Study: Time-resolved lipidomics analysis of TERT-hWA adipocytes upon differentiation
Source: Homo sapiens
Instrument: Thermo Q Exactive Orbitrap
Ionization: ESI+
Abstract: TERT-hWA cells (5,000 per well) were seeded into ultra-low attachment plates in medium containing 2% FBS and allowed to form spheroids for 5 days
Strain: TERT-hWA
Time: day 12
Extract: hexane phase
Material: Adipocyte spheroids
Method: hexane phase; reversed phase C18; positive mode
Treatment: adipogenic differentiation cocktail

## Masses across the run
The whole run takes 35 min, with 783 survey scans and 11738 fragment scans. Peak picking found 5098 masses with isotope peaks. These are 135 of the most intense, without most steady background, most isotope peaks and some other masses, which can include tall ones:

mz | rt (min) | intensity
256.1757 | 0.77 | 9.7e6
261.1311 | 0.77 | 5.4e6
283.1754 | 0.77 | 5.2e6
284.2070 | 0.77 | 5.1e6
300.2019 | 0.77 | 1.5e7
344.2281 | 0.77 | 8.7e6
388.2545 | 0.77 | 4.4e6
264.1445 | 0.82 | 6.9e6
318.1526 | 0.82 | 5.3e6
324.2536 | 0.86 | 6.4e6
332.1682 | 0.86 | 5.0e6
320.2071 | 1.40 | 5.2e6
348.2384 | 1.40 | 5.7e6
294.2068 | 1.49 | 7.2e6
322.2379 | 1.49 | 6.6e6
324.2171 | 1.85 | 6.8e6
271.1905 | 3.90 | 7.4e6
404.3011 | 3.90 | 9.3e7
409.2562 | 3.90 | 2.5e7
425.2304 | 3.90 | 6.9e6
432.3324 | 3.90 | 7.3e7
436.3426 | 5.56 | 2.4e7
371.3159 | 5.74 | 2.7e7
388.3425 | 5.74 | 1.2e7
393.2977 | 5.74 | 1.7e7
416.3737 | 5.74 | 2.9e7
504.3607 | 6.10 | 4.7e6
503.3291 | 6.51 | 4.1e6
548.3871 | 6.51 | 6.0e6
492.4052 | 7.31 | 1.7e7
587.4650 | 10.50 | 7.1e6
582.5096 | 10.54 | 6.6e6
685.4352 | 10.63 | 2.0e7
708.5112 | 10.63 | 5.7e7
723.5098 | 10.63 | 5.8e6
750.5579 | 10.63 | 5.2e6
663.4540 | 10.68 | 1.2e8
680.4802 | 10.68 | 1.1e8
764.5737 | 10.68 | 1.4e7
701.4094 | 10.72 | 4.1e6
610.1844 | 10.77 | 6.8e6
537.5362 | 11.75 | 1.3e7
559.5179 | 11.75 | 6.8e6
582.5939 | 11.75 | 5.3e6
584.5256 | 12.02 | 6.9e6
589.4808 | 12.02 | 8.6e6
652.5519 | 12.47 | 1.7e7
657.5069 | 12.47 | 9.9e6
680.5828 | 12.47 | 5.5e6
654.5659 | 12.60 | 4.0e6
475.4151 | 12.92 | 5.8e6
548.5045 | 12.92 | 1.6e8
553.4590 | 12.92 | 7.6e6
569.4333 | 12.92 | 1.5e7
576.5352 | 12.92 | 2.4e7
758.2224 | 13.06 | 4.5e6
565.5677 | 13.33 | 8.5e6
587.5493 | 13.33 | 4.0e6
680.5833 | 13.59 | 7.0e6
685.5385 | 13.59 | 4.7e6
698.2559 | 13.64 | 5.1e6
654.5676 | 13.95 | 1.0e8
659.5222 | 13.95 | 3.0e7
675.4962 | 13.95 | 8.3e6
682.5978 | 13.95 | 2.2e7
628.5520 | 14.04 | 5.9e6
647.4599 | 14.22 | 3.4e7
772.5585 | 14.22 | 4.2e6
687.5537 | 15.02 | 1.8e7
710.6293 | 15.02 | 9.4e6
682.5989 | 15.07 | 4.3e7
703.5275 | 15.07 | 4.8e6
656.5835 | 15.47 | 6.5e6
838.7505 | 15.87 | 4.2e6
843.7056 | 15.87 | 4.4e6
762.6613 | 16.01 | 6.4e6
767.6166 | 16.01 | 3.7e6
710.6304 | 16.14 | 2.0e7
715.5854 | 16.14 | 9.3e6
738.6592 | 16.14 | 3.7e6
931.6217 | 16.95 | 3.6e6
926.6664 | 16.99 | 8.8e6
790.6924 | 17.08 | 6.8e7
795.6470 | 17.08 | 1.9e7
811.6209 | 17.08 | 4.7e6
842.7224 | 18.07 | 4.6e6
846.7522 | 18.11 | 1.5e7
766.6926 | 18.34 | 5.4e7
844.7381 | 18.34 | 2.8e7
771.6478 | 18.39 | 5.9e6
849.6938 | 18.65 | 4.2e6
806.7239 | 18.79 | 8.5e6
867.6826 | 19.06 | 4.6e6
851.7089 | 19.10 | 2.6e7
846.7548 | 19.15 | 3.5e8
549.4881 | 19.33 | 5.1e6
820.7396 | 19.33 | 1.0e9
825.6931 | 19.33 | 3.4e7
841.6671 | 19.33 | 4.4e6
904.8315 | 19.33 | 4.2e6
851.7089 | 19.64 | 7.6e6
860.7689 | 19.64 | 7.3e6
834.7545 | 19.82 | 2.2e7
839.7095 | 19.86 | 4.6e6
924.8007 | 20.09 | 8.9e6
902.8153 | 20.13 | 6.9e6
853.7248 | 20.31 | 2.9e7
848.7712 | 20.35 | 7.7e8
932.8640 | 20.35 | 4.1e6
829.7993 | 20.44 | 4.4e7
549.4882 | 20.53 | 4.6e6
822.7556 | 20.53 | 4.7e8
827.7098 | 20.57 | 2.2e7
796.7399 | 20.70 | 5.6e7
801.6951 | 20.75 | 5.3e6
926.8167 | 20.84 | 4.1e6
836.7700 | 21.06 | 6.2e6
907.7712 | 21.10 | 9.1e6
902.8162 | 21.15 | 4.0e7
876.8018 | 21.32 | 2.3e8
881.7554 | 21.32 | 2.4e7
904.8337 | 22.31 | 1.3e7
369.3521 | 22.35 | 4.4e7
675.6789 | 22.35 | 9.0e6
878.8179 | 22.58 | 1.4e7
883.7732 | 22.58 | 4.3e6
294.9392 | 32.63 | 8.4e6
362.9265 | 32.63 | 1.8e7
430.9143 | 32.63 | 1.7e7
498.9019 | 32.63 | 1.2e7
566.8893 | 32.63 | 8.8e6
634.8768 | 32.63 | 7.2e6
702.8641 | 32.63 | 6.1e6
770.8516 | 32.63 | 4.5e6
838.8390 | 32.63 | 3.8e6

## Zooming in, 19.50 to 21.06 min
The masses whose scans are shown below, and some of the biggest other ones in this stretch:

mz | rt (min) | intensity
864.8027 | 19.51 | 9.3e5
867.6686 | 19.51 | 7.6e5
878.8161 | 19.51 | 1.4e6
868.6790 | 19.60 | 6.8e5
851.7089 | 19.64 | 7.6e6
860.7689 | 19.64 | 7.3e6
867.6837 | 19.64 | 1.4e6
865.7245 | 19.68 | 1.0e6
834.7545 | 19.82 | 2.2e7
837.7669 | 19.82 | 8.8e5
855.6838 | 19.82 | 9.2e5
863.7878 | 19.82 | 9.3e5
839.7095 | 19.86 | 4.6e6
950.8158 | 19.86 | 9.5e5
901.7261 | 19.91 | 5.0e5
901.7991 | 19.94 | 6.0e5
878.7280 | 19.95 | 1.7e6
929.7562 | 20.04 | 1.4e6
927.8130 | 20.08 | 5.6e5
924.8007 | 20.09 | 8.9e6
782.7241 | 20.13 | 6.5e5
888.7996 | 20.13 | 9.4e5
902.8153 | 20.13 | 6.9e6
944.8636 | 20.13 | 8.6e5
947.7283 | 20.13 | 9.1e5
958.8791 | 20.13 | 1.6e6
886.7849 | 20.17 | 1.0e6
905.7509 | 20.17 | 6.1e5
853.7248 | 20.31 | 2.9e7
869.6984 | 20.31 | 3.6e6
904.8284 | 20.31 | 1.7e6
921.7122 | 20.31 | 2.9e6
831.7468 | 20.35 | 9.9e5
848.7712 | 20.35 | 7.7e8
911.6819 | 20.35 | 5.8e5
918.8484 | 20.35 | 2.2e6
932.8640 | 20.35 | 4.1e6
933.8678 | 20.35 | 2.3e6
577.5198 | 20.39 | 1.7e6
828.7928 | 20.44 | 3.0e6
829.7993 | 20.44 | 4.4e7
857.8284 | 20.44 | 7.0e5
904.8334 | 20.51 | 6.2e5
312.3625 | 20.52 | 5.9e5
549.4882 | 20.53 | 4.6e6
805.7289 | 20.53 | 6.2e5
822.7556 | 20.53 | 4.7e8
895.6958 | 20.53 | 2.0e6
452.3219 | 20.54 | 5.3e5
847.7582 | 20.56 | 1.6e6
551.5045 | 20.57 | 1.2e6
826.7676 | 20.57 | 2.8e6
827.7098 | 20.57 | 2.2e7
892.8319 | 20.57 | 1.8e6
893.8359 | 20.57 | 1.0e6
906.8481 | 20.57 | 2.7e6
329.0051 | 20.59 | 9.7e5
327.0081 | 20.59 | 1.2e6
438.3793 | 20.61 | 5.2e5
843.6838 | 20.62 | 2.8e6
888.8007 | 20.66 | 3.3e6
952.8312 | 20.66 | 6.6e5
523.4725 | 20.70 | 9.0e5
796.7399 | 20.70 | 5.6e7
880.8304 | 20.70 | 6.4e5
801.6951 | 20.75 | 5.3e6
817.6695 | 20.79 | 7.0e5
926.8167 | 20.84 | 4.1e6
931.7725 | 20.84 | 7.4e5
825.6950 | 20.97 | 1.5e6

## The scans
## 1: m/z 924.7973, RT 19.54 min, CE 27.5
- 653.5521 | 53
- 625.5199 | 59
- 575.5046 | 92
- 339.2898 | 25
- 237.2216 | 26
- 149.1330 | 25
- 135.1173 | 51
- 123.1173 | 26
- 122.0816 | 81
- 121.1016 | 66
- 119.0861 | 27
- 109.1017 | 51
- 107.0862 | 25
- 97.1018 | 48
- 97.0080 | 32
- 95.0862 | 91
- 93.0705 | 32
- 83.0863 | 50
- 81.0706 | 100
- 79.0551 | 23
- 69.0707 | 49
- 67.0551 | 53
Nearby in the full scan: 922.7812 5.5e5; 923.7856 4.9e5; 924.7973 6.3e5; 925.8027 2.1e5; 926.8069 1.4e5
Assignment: The ion is C59H106NO6+.
Annotated peaks: 67.0551 C5H7+; 69.0707 C5H9+; 79.0551 C6H7+; 81.0706 C6H9+; 83.0863 C6H11+; 93.0705 C7H9+; 95.0862 C7H11+; 97.1018 C7H13+; 107.0862 C8H11+; 109.1017 C8H13+; 119.0861 C9H11+; 121.1016 C9H13+; 123.1173 C9H15+; 135.1173 C10H15+; 149.1330 C11H17+; 237.2216 C16H29O+; 339.2898 C21H39O3+; 575.5046 C37H67O4+; 625.5199 C41H69O4+; 653.5521 C43H73O4+

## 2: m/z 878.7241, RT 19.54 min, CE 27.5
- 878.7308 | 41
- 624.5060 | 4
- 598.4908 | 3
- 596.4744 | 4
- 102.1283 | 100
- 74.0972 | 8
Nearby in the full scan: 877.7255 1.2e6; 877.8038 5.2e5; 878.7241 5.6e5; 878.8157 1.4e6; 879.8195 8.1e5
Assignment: Small ions: 102.1283 C6H16N+, 74.0972 C4H12N+. Formula: undetermined. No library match. The spectrum may be mixed.

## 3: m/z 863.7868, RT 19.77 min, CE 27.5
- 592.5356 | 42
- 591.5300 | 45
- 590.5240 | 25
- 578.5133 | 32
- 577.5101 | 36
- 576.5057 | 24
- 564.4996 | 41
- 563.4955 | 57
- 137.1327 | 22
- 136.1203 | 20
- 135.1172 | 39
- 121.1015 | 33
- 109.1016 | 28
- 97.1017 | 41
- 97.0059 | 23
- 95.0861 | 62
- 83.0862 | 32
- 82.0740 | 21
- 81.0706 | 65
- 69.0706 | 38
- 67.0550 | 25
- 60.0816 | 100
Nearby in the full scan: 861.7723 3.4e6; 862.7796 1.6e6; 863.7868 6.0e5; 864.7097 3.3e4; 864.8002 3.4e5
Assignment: Best ion formula, uncertain: C54H104NO6+. What was isolated is the M+1 isotope of that ion.

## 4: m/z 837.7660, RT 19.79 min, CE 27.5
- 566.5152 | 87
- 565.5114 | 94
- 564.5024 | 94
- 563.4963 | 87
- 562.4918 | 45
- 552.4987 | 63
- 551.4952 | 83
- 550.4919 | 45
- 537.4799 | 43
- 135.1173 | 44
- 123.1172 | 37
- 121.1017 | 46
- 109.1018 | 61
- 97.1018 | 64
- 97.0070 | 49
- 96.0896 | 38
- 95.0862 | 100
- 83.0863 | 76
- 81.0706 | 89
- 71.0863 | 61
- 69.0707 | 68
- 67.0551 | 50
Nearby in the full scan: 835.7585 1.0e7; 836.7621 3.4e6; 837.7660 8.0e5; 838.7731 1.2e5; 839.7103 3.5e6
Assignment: The ion is C51H101N2O6+. Another ion of the same compound would help confirm this.
Annotated peaks: 67.0551 C5H7+; 69.0707 C5H9+; 71.0863 C5H11+; 81.0706 C6H9+; 83.0863 C6H11+; 95.0862 C7H11+; 97.1018 C7H13+; 109.1018 C8H13+; 121.1017 C9H13+; 123.1172 C9H15+; 135.1173 C10H15+; 564.5024 C35H66NO4+; 566.5152 C35H68NO4+

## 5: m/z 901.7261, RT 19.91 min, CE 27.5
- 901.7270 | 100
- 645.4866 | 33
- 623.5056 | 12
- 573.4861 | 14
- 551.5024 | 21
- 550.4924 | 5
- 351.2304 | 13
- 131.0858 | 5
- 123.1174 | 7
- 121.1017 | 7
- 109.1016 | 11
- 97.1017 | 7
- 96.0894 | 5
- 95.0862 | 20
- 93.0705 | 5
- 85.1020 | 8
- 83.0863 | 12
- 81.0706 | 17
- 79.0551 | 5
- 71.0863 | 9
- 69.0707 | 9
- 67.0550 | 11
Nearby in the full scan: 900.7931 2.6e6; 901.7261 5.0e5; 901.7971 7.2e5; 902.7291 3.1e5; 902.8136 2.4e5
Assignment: Likely formula C57H98O6 ([M+Na]+, ion C57H98NaO6+).
Annotated peaks: 67.0550 C5H7+; 69.0707 C5H9+; 71.0863 C5H11+; 79.0551 C6H7+; 81.0706 C6H9+; 83.0863 C6H11+; 85.1020 C6H13+; 93.0705 C7H9+; 95.0862 C7H11+; 97.1017 C7H13+; 109.1016 C8H13+; 121.1017 C9H13+; 123.1174 C9H15+; 131.0858 C10H11+; 351.2304 C22H32NaO2+; 551.5024 C33H68NaO4+; 573.4861 C35H66NaO4+; 645.4866 C41H66NaO4+; 901.7270 precursor

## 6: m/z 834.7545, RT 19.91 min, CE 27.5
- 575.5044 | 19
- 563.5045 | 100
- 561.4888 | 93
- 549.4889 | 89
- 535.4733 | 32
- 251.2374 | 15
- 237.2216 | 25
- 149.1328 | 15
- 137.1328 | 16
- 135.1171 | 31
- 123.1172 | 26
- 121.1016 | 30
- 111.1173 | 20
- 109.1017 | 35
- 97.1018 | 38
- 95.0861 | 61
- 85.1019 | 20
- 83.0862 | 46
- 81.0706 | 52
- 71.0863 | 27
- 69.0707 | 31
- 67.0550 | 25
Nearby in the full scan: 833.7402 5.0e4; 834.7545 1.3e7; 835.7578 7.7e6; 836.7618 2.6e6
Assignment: triacylglycerol; TG 49:2; C52H96O6; [M+NH4]+.
Annotated peaks: 67.0550 C5H7+; 69.0707 C5H9+; 71.0863 C5H11+; 81.0706 C6H9+; 83.0862 C6H11+; 85.1019 C6H13+; 95.0861 C7H11+; 97.1018 C7H13+; 109.1017 C8H13+; 111.1173 C8H15+; 121.1016 C9H13+; 123.1172 C9H15+; 135.1171 C10H15+; 137.1328 C10H17+; 149.1328 C11H17+; 237.2216 C16H29O+; 251.2374 C17H31O+; 535.4733 C34H63O4+; 549.4889 C35H65O4+; 561.4888 C36H65O4+; 563.5045 C36H67O4+; 575.5044 C37H67O4+

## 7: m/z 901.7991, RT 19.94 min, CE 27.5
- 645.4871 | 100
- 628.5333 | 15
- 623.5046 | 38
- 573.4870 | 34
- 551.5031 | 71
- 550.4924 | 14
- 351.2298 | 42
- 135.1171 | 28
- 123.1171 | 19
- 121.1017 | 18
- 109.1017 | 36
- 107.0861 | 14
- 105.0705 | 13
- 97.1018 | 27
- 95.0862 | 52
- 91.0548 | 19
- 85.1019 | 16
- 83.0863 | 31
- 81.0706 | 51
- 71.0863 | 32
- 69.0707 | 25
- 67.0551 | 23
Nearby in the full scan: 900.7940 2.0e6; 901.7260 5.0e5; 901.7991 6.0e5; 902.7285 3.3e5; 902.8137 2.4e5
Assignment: Best ion formula, uncertain: C56H105N2O6+. Another ion of the same compound would help confirm this.
Annotated peaks: 67.0551 C5H7+; 69.0707 C5H9+; 71.0863 C5H11+; 81.0706 C6H9+; 83.0863 C6H11+; 85.1019 C6H13+; 91.0548 C7H7+; 95.0862 C7H11+; 97.1018 C7H13+; 105.0705 C8H9+; 107.0861 C8H11+; 109.1017 C8H13+; 121.1017 C9H13+; 123.1171 C9H15+; 135.1171 C10H15+; 351.2298 C19H31N2O4+; 573.4870 C32H65N2O6+; 623.5046 C36H67N2O6+; 628.5333 C40H70NO4+

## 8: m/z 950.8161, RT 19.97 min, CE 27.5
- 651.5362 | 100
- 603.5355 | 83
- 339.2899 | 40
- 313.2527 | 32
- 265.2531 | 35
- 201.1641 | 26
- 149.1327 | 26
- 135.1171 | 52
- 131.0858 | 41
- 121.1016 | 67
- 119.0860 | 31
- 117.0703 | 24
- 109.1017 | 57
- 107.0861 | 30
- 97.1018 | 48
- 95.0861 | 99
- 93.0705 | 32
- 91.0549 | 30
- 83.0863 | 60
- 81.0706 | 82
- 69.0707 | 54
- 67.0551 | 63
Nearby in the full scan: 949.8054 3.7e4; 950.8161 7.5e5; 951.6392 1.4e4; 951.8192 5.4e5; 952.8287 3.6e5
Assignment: [M+NH4]+ of TG 58:7, C61H104O6 (rule-based lipid annotation).
Annotated peaks: 67.0551 C5H7+; 69.0707 C5H9+; 81.0706 C6H9+; 83.0863 C6H11+; 91.0549 C7H7+; 93.0705 C7H9+; 95.0861 C7H11+; 97.1018 C7H13+; 107.0861 C8H11+; 109.1017 C8H13+; 117.0703 C9H9+; 119.0860 C9H11+; 121.1016 C9H13+; 131.0858 C10H11+; 135.1171 C10H15+; 149.1327 C11H17+; 201.1641 C15H21+; 265.2531 C18H33O+; 313.2527 C22H33O+; 339.2899 C21H39O3+; 603.5355 C39H71O4+; 651.5362 C43H71O4+

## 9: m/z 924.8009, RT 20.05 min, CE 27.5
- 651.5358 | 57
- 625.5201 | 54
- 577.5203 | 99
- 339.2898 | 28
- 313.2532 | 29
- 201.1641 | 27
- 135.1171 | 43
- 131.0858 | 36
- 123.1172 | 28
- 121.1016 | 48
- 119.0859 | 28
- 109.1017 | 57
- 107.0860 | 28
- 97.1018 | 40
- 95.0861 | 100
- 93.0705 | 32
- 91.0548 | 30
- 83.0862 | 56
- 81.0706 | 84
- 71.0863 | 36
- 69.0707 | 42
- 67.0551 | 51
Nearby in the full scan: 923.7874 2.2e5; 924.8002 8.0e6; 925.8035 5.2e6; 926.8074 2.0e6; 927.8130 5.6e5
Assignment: triacylglycerol; TG 56:6; C59H102O6; [M+NH4]+.
Annotated peaks: 67.0551 C5H7+; 69.0707 C5H9+; 71.0863 C5H11+; 81.0706 C6H9+; 83.0862 C6H11+; 91.0548 C7H7+; 93.0705 C7H9+; 95.0861 C7H11+; 97.1018 C7H13+; 107.0860 C8H11+; 109.1017 C8H13+; 119.0859 C9H11+; 121.1016 C9H13+; 123.1172 C9H15+; 131.0858 C10H11+; 135.1171 C10H15+; 201.1641 C15H21+; 313.2532 C22H33O+; 339.2898 C21H39O3+; 577.5203 C37H69O4+; 625.5201 C41H69O4+; 651.5358 C43H71O4+

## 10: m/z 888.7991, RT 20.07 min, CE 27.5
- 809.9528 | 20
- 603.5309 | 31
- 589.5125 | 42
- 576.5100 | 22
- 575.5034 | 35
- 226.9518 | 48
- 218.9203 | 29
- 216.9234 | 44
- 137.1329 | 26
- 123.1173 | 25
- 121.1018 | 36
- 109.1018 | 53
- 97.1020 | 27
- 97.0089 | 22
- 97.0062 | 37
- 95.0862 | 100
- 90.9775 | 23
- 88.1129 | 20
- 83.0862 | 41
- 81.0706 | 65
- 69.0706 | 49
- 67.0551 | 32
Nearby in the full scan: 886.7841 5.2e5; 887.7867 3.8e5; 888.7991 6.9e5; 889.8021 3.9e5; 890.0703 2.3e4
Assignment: Best ion formula, uncertain: C56H106NO6+.
Annotated peaks: 67.0551 C5H7+; 69.0706 C5H9+; 81.0706 C6H9+; 83.0862 C6H11+; 95.0862 C7H11+; 97.1020 C7H13+; 109.1018 C8H13+; 121.1018 C9H13+; 123.1173 C9H15+; 137.1329 C10H17+

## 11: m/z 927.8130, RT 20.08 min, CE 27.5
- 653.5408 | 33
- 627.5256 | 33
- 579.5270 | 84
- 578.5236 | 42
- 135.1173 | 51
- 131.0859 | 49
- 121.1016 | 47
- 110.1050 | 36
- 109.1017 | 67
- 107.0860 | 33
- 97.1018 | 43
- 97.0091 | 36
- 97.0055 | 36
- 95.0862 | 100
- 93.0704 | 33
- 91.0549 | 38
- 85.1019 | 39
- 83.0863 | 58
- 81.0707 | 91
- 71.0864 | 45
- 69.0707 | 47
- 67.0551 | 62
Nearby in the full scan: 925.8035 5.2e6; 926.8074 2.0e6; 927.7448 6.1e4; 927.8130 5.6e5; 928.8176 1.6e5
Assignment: The ion is C58H107N2O6+. Another ion of the same compound would help confirm this.
Annotated peaks: 67.0551 C5H7+; 69.0707 C5H9+; 71.0864 C5H11+; 81.0707 C6H9+; 83.0863 C6H11+; 85.1019 C6H13+; 91.0549 C7H7+; 93.0704 C7H9+; 95.0862 C7H11+; 97.1018 C7H13+; 107.0860 C8H11+; 109.1017 C8H13+; 121.1016 C9H13+; 131.0859 C10H11+; 135.1173 C10H15+; 579.5270 C39H67N2O+; 627.5256 C40H69NO4+•; 653.5408 C42H71NO4+•

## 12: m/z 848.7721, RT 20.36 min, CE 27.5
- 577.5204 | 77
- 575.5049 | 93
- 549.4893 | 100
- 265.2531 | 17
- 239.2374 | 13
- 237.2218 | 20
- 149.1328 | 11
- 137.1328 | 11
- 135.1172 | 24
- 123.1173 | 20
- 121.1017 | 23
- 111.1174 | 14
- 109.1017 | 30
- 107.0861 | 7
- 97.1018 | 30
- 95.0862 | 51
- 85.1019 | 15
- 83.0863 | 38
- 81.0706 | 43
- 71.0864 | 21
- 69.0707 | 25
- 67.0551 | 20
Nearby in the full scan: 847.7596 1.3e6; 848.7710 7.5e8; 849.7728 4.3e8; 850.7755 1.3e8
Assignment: [M+NH4]+ of TG 50:2, C53H98O6 (rule-based lipid annotation).
Annotated peaks: 67.0551 C5H7+; 69.0707 C5H9+; 71.0864 C5H11+; 81.0706 C6H9+; 83.0863 C6H11+; 85.1019 C6H13+; 95.0862 C7H11+; 97.1018 C7H13+; 107.0861 C8H11+; 109.1017 C8H13+; 111.1174 C8H15+; 121.1017 C9H13+; 123.1173 C9H15+; 135.1172 C10H15+; 137.1328 C10H17+; 149.1328 C11H17+; 237.2218 C16H29O+; 239.2374 C16H31O+; 265.2531 C18H33O+; 549.4893 C35H65O4+; 575.5049 C37H67O4+; 577.5204 C37H69O4+

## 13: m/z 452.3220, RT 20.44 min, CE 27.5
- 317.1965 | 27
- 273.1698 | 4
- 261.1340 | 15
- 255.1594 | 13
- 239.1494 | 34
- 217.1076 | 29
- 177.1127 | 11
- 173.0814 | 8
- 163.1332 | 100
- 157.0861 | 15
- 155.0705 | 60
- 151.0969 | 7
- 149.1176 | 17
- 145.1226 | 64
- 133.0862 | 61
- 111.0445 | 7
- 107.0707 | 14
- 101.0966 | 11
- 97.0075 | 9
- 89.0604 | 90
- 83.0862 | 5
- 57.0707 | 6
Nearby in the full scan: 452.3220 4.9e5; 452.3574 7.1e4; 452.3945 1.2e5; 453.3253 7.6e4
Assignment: Likely Bis[2-(2-butoxyethoxy)ethyl] hexandioate, CCCCOCCOCCOC(=O)CCCCC(=O)OCCOCCOCCCC (C22H42O8, [M+NH4]+).
Annotated peaks: 57.0707 C4H9+ (*CCCC); 83.0862 C6H11+; 89.0604 C4H9O2+; 101.0966 C6H13O+ (*CCOCCCC); 107.0707 C4H11O3+; 111.0445 C6H7O2+; 133.0862 C6H13O3+; 145.1226 C8H17O2+ (*CCOCCOCCCC); 149.1176 C7H17O3+; 151.0969 C6H15O4+; 155.0705 C8H11O3+; 157.0861 C8H13O3+; 163.1332 C8H19O3+ (*OCCOCCOCCCC); 173.0814 C8H13O4+; 177.1127 C8H17O4+; 217.1076 C10H17O5+; 239.1494 C10H23O6+
Chance of each structure for C22H42O8 [M+NH4]+: Bis[2-(2-butoxyethoxy)ethyl] hexandioate, CCCCOCCOCCOC(=O)CCCCC(=O)OCCOCCOCCCC (0.72); none of these (0.28)

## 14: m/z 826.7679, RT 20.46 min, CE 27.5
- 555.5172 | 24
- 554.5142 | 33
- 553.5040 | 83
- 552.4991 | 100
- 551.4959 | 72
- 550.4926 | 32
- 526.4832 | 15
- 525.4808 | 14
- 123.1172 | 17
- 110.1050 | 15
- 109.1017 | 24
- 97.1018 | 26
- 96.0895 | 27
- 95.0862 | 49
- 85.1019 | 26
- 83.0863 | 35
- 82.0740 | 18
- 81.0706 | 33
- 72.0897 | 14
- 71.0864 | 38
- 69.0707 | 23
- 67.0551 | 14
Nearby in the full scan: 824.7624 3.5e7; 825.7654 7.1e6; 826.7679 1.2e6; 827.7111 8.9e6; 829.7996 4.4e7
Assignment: Small ions: 123.1172 C9H15+, 109.1017 C8H13+, 97.1018 C7H13+, 95.0862 C7H11+, 85.1019 C6H13+, 83.0863 C6H11+, 81.0706 C6H9+, 71.0864 C5H11+, 69.0707 C5H9+, 67.0551 C5H7+. Formula: undetermined. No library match.

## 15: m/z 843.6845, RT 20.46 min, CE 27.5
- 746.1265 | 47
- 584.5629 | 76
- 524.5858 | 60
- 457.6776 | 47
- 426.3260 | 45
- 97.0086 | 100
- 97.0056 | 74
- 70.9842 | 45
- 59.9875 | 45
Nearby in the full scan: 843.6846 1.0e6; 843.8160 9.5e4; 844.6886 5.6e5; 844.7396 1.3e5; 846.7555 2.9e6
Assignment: Best ion formula, uncertain: C51H96KO6+. Another ion of the same compound would help confirm this. Some main peaks are unassigned, so the spectrum may be mixed.

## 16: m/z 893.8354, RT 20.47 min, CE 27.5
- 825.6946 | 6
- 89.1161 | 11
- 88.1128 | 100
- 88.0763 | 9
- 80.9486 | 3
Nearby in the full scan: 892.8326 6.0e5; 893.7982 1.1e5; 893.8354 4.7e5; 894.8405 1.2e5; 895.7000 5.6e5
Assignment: Best ion formula, uncertain: C56H110NO6+. What was isolated is the M+1 isotope of that ion.

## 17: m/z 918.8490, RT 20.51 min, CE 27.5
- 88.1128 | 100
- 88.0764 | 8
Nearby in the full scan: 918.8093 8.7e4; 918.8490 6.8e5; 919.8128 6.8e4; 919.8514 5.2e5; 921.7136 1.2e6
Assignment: Small ions: 88.1128 C5H14N+, 88.0764 C4H10NO+. Formula: undetermined. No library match.

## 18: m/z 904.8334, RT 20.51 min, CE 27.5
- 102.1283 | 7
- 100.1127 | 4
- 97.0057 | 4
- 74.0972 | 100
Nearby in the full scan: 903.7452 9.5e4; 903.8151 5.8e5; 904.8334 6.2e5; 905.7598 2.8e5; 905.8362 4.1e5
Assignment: Best ion formula, uncertain: C57H110NO6+.

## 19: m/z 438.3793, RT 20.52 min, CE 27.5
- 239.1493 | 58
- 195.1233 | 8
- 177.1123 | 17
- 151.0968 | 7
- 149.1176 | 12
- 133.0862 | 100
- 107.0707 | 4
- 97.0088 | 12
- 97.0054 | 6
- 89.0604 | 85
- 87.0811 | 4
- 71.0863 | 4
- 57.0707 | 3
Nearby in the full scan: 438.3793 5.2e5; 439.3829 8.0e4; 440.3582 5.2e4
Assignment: Likely formula C23H48O6 ([M+NH4]+, ion C23H52NO6+).
Annotated peaks: 87.0811 C5H11O+; 107.0707 C4H11O3+; 149.1176 C7H17O3+; 151.0968 C6H15O4+; 195.1233 C8H19O5+; 239.1493 C10H23O6+
Chance of each structure for C23H48O6 [M+NH4]+: 2-[2-[2-[2-(2-tridecoxyethoxy)ethoxy]ethoxy]ethoxy]ethanol, CCCCCCCCCCCCCOCCOCCOCCOCCOCCO (0.13); CCCCCCCCCCCC(C)OCCOCCOCCOCCOCCO (in silico) (0.08); CCCCCCCC(CCCCC)OCCOCCOCCOCCOCCO (0.03); none of these (0.76)

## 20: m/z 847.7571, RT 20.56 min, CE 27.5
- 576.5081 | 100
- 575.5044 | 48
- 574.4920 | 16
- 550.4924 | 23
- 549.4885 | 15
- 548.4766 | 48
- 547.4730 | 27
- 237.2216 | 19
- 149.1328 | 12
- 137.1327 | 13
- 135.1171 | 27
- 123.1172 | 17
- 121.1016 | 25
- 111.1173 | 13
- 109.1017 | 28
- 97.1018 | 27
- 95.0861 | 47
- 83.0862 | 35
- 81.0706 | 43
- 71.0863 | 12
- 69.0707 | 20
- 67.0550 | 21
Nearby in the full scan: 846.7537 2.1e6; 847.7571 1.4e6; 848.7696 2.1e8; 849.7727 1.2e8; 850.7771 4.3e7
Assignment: The ion is C53H100NO6+. What was isolated is the M+1 isotope of that ion.

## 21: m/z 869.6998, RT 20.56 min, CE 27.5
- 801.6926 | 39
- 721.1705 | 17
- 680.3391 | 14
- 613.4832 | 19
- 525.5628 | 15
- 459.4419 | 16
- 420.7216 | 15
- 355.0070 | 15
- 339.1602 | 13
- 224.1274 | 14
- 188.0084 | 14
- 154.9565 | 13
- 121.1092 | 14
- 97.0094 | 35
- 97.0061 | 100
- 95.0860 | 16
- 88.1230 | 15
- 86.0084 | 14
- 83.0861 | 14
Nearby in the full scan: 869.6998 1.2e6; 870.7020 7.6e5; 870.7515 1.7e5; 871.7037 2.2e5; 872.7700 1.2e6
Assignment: This mass peaks at the same time as that of scan 12, and together they fit one molecule, C53H98O6, as [M+NH4]+ there and [M+K]+ here. That would make the ion C53H98KO6+.
Annotated peaks: 83.0861 C6H11+; 95.0860 C7H11+; 97.0061 C3H6KO+; 459.4419 C28H59O4+; 525.5628 C35H73O2+; 613.4832 C34H70KO6+

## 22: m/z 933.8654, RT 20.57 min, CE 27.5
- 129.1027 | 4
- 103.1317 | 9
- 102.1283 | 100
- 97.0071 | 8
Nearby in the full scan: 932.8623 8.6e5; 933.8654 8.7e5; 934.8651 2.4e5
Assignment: Best ion formula, uncertain: C59H114NO6+. What was isolated is the M+1 isotope of that ion.

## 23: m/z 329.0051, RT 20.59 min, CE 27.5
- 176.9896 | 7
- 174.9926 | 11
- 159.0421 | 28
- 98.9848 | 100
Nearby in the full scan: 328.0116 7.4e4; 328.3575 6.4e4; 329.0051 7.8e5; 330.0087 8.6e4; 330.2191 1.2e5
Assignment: Best ion formula, uncertain: C9H19Cl3O4P+. What was isolated is the M+2 isotope of that ion.

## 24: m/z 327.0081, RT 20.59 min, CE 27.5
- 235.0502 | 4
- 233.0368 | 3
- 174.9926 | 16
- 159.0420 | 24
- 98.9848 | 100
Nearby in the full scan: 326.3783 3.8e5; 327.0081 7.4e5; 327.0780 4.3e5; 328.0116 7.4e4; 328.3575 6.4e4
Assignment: Best ion formula, uncertain: C9H19Cl3O4P+.

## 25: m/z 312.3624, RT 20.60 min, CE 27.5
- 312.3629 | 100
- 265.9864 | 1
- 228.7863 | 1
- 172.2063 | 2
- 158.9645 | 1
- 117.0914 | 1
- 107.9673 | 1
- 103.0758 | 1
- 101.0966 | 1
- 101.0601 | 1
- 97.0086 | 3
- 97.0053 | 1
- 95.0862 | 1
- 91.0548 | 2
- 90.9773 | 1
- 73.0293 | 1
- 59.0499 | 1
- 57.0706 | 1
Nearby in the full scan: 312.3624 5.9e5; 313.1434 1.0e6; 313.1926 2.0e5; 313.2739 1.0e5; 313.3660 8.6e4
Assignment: Best ion formula, uncertain: C21H46N+. The call may need more than this one scan.

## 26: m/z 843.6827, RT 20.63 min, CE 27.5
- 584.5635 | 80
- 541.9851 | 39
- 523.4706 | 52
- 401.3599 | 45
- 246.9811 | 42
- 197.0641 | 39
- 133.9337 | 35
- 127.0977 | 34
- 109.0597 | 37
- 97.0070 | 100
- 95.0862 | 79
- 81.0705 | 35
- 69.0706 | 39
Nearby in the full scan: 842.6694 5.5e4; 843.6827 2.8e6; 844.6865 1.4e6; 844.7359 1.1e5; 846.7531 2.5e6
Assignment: The ion is C51H96KO6+. Another ion of the same compound would help confirm this.

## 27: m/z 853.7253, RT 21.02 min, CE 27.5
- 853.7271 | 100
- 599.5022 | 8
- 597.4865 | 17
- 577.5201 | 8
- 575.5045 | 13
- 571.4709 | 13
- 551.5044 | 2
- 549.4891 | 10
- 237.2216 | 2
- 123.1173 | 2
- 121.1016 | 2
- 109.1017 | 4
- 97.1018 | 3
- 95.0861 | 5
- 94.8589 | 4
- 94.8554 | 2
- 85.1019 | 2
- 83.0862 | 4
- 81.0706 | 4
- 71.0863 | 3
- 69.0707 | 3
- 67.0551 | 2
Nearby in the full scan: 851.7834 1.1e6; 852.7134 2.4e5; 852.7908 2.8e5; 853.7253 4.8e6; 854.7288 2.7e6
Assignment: This mass peaks at the same time as that of scan 12, and together they fit one molecule, C53H98O6, as [M+NH4]+ there and [M+Na]+ here. So this ion is probably C53H98NaO6+.
Annotated peaks: 67.0551 C5H7+; 69.0707 C5H9+; 71.0863 C5H11+; 81.0706 C6H9+; 83.0862 C6H11+; 85.1019 C6H13+; 95.0861 C7H11+; 97.1018 C7H13+; 109.1017 C8H13+; 121.1016 C9H13+; 123.1173 C9H15+; 237.2216 C16H29O+; 571.4709 C35H64NaO4+; 597.4865 C37H66NaO4+; 599.5022 C37H68NaO4+; 853.7271 precursor

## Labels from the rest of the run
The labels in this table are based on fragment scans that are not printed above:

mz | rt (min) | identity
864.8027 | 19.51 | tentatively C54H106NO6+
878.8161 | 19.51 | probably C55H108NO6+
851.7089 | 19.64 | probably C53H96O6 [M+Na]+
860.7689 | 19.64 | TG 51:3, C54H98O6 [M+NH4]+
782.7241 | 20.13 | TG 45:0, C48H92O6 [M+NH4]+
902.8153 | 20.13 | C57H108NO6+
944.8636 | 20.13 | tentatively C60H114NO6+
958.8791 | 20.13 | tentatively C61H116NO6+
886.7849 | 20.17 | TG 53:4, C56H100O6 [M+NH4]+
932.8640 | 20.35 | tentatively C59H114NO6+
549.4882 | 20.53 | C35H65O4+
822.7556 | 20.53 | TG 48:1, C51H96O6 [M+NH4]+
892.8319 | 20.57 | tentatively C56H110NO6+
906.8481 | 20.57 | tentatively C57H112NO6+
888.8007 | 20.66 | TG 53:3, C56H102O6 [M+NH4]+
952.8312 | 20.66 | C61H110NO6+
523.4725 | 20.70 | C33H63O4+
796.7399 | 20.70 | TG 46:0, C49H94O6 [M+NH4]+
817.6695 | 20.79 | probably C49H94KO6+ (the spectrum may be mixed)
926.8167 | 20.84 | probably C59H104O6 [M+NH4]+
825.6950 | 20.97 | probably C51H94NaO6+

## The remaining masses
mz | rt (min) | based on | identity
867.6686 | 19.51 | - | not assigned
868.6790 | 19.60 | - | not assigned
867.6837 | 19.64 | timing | probably [M+K]+ of the molecule that gives 851.7089 (C53H96O6)
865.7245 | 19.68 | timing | probably [M+Na]+ of the molecule that gives 860.7689 (TG 51:3)
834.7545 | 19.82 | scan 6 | TG 49:2, C52H96O6 [M+NH4]+
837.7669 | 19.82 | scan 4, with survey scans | probably an isotope peak of 834.7545, and not the ion that its scan alone suggests
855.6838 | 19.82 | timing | probably [M+K]+ of the molecule that gives 834.7545 (TG 49:2)
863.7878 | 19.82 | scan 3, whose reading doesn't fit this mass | not assigned
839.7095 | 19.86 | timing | probably [M+Na]+ of the molecule that gives 834.7545 (TG 49:2)
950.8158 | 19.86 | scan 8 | TG 58:7, C61H104O6 [M+NH4]+
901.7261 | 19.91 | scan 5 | probably C57H98O6 [M+Na]+
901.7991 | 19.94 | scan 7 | tentatively C56H105N2O6+
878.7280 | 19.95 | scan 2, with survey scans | probably an isotope peak of 877.7253
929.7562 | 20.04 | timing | probably [M+Na]+ of the molecule that gives 924.8007 (TG 56:6)
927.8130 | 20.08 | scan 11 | probably C58H107N2O6+
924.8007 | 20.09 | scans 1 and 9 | TG 56:6, C59H102O6 [M+NH4]+
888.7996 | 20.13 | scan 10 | tentatively C56H106NO6+
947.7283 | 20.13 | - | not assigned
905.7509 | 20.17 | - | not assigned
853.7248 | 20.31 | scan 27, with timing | probably [M+Na]+ of the molecule that gives 848.7712 (TG 50:2)
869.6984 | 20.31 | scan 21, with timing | probably [M+K]+ of the molecule that gives 848.7712 (TG 50:2)
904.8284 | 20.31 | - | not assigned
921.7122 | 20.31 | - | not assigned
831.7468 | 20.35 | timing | probably [M+H]+ of the molecule that gives 848.7712 (TG 50:2)
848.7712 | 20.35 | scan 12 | TG 50:2, C53H98O6 [M+NH4]+
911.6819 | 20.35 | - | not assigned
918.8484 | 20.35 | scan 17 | not assigned
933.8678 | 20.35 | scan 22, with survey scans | probably an isotope peak of 932.8640
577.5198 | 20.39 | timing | probably an in-source fragment of the molecule that gives 848.7712 (TG 50:2)
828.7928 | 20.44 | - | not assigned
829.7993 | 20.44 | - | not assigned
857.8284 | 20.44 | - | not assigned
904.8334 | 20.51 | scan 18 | tentatively C57H110NO6+
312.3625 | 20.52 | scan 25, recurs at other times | tentatively C21H46N+ (perhaps background, or a peak's tail)
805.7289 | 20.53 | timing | probably [M+H]+ of the molecule that gives 822.7556 (TG 48:1)
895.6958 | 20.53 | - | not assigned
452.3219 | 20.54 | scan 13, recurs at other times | likely Bis[2-(2-butoxyethoxy)ethyl] hexandioate, C22H42O8 [M+NH4]+, usually a lab contaminant (perhaps background, or a peak's tail)
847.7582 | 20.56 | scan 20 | perhaps an isotope peak of C53H100NO6+
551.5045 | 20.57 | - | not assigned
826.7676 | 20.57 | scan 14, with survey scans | probably an isotope peak of 822.7556
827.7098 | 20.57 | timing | probably [M+Na]+ of the molecule that gives 822.7556 (TG 48:1)
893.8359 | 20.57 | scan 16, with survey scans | probably an isotope peak of 892.8319
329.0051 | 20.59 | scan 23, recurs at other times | perhaps an isotope peak of C9H19Cl3O4P+ (perhaps background, or a peak's tail)
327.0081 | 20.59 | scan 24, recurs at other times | tentatively C9H19Cl3O4P+ (perhaps background, or a peak's tail)
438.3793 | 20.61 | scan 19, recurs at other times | probably C23H48O6 [M+NH4]+ (perhaps background, or a peak's tail)
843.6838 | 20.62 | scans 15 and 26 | tentatively C51H96KO6+ (the spectrum may be mixed)
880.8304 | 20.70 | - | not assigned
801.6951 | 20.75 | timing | probably [M+Na]+ of the molecule that gives 796.7399 (TG 46:0)
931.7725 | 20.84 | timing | probably [M+Na]+ of the molecule that gives 926.8167 (C59H104O6)

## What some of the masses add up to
- At 19.64 min, 2 masses probably come from one molecule, TG 51:3 (C54H98O6): 860.7689 [M+NH4]+ and 865.7245 [M+Na]+.
- At 19.64 min, 2 masses probably come from one molecule, C53H96O6: 851.7089 [M+Na]+ and 867.6837 [M+K]+.
- At 19.82 min, 3 masses probably come from one molecule, TG 49:2 (C52H96O6): 834.7545 [M+NH4]+, 839.7095 [M+Na]+ and 855.6838 [M+K]+.
- At 20.09 min, 2 masses probably come from one molecule, TG 56:6 (C59H102O6): 924.8007 [M+NH4]+ and 929.7562 [M+Na]+.
- At 20.35 min, 5 masses probably come from one molecule, TG 50:2 (C53H98O6): 848.7712 [M+NH4]+, 831.7468 [M+H]+, 853.7248 [M+Na]+, 869.6984 [M+K]+ and 577.5198 fragment.
- At 20.53 min, 3 masses probably come from one molecule, TG 48:1 (C51H96O6): 822.7556 [M+NH4]+, 805.7289 [M+H]+ and 827.7098 [M+Na]+.
- At 20.70 min, 2 masses probably come from one molecule, TG 46:0 (C49H94O6): 796.7399 [M+NH4]+ and 801.6951 [M+Na]+.
- At 20.84 min, 2 masses probably come from one molecule, C59H104O6: 926.8167 [M+NH4]+ and 931.7725 [M+Na]+.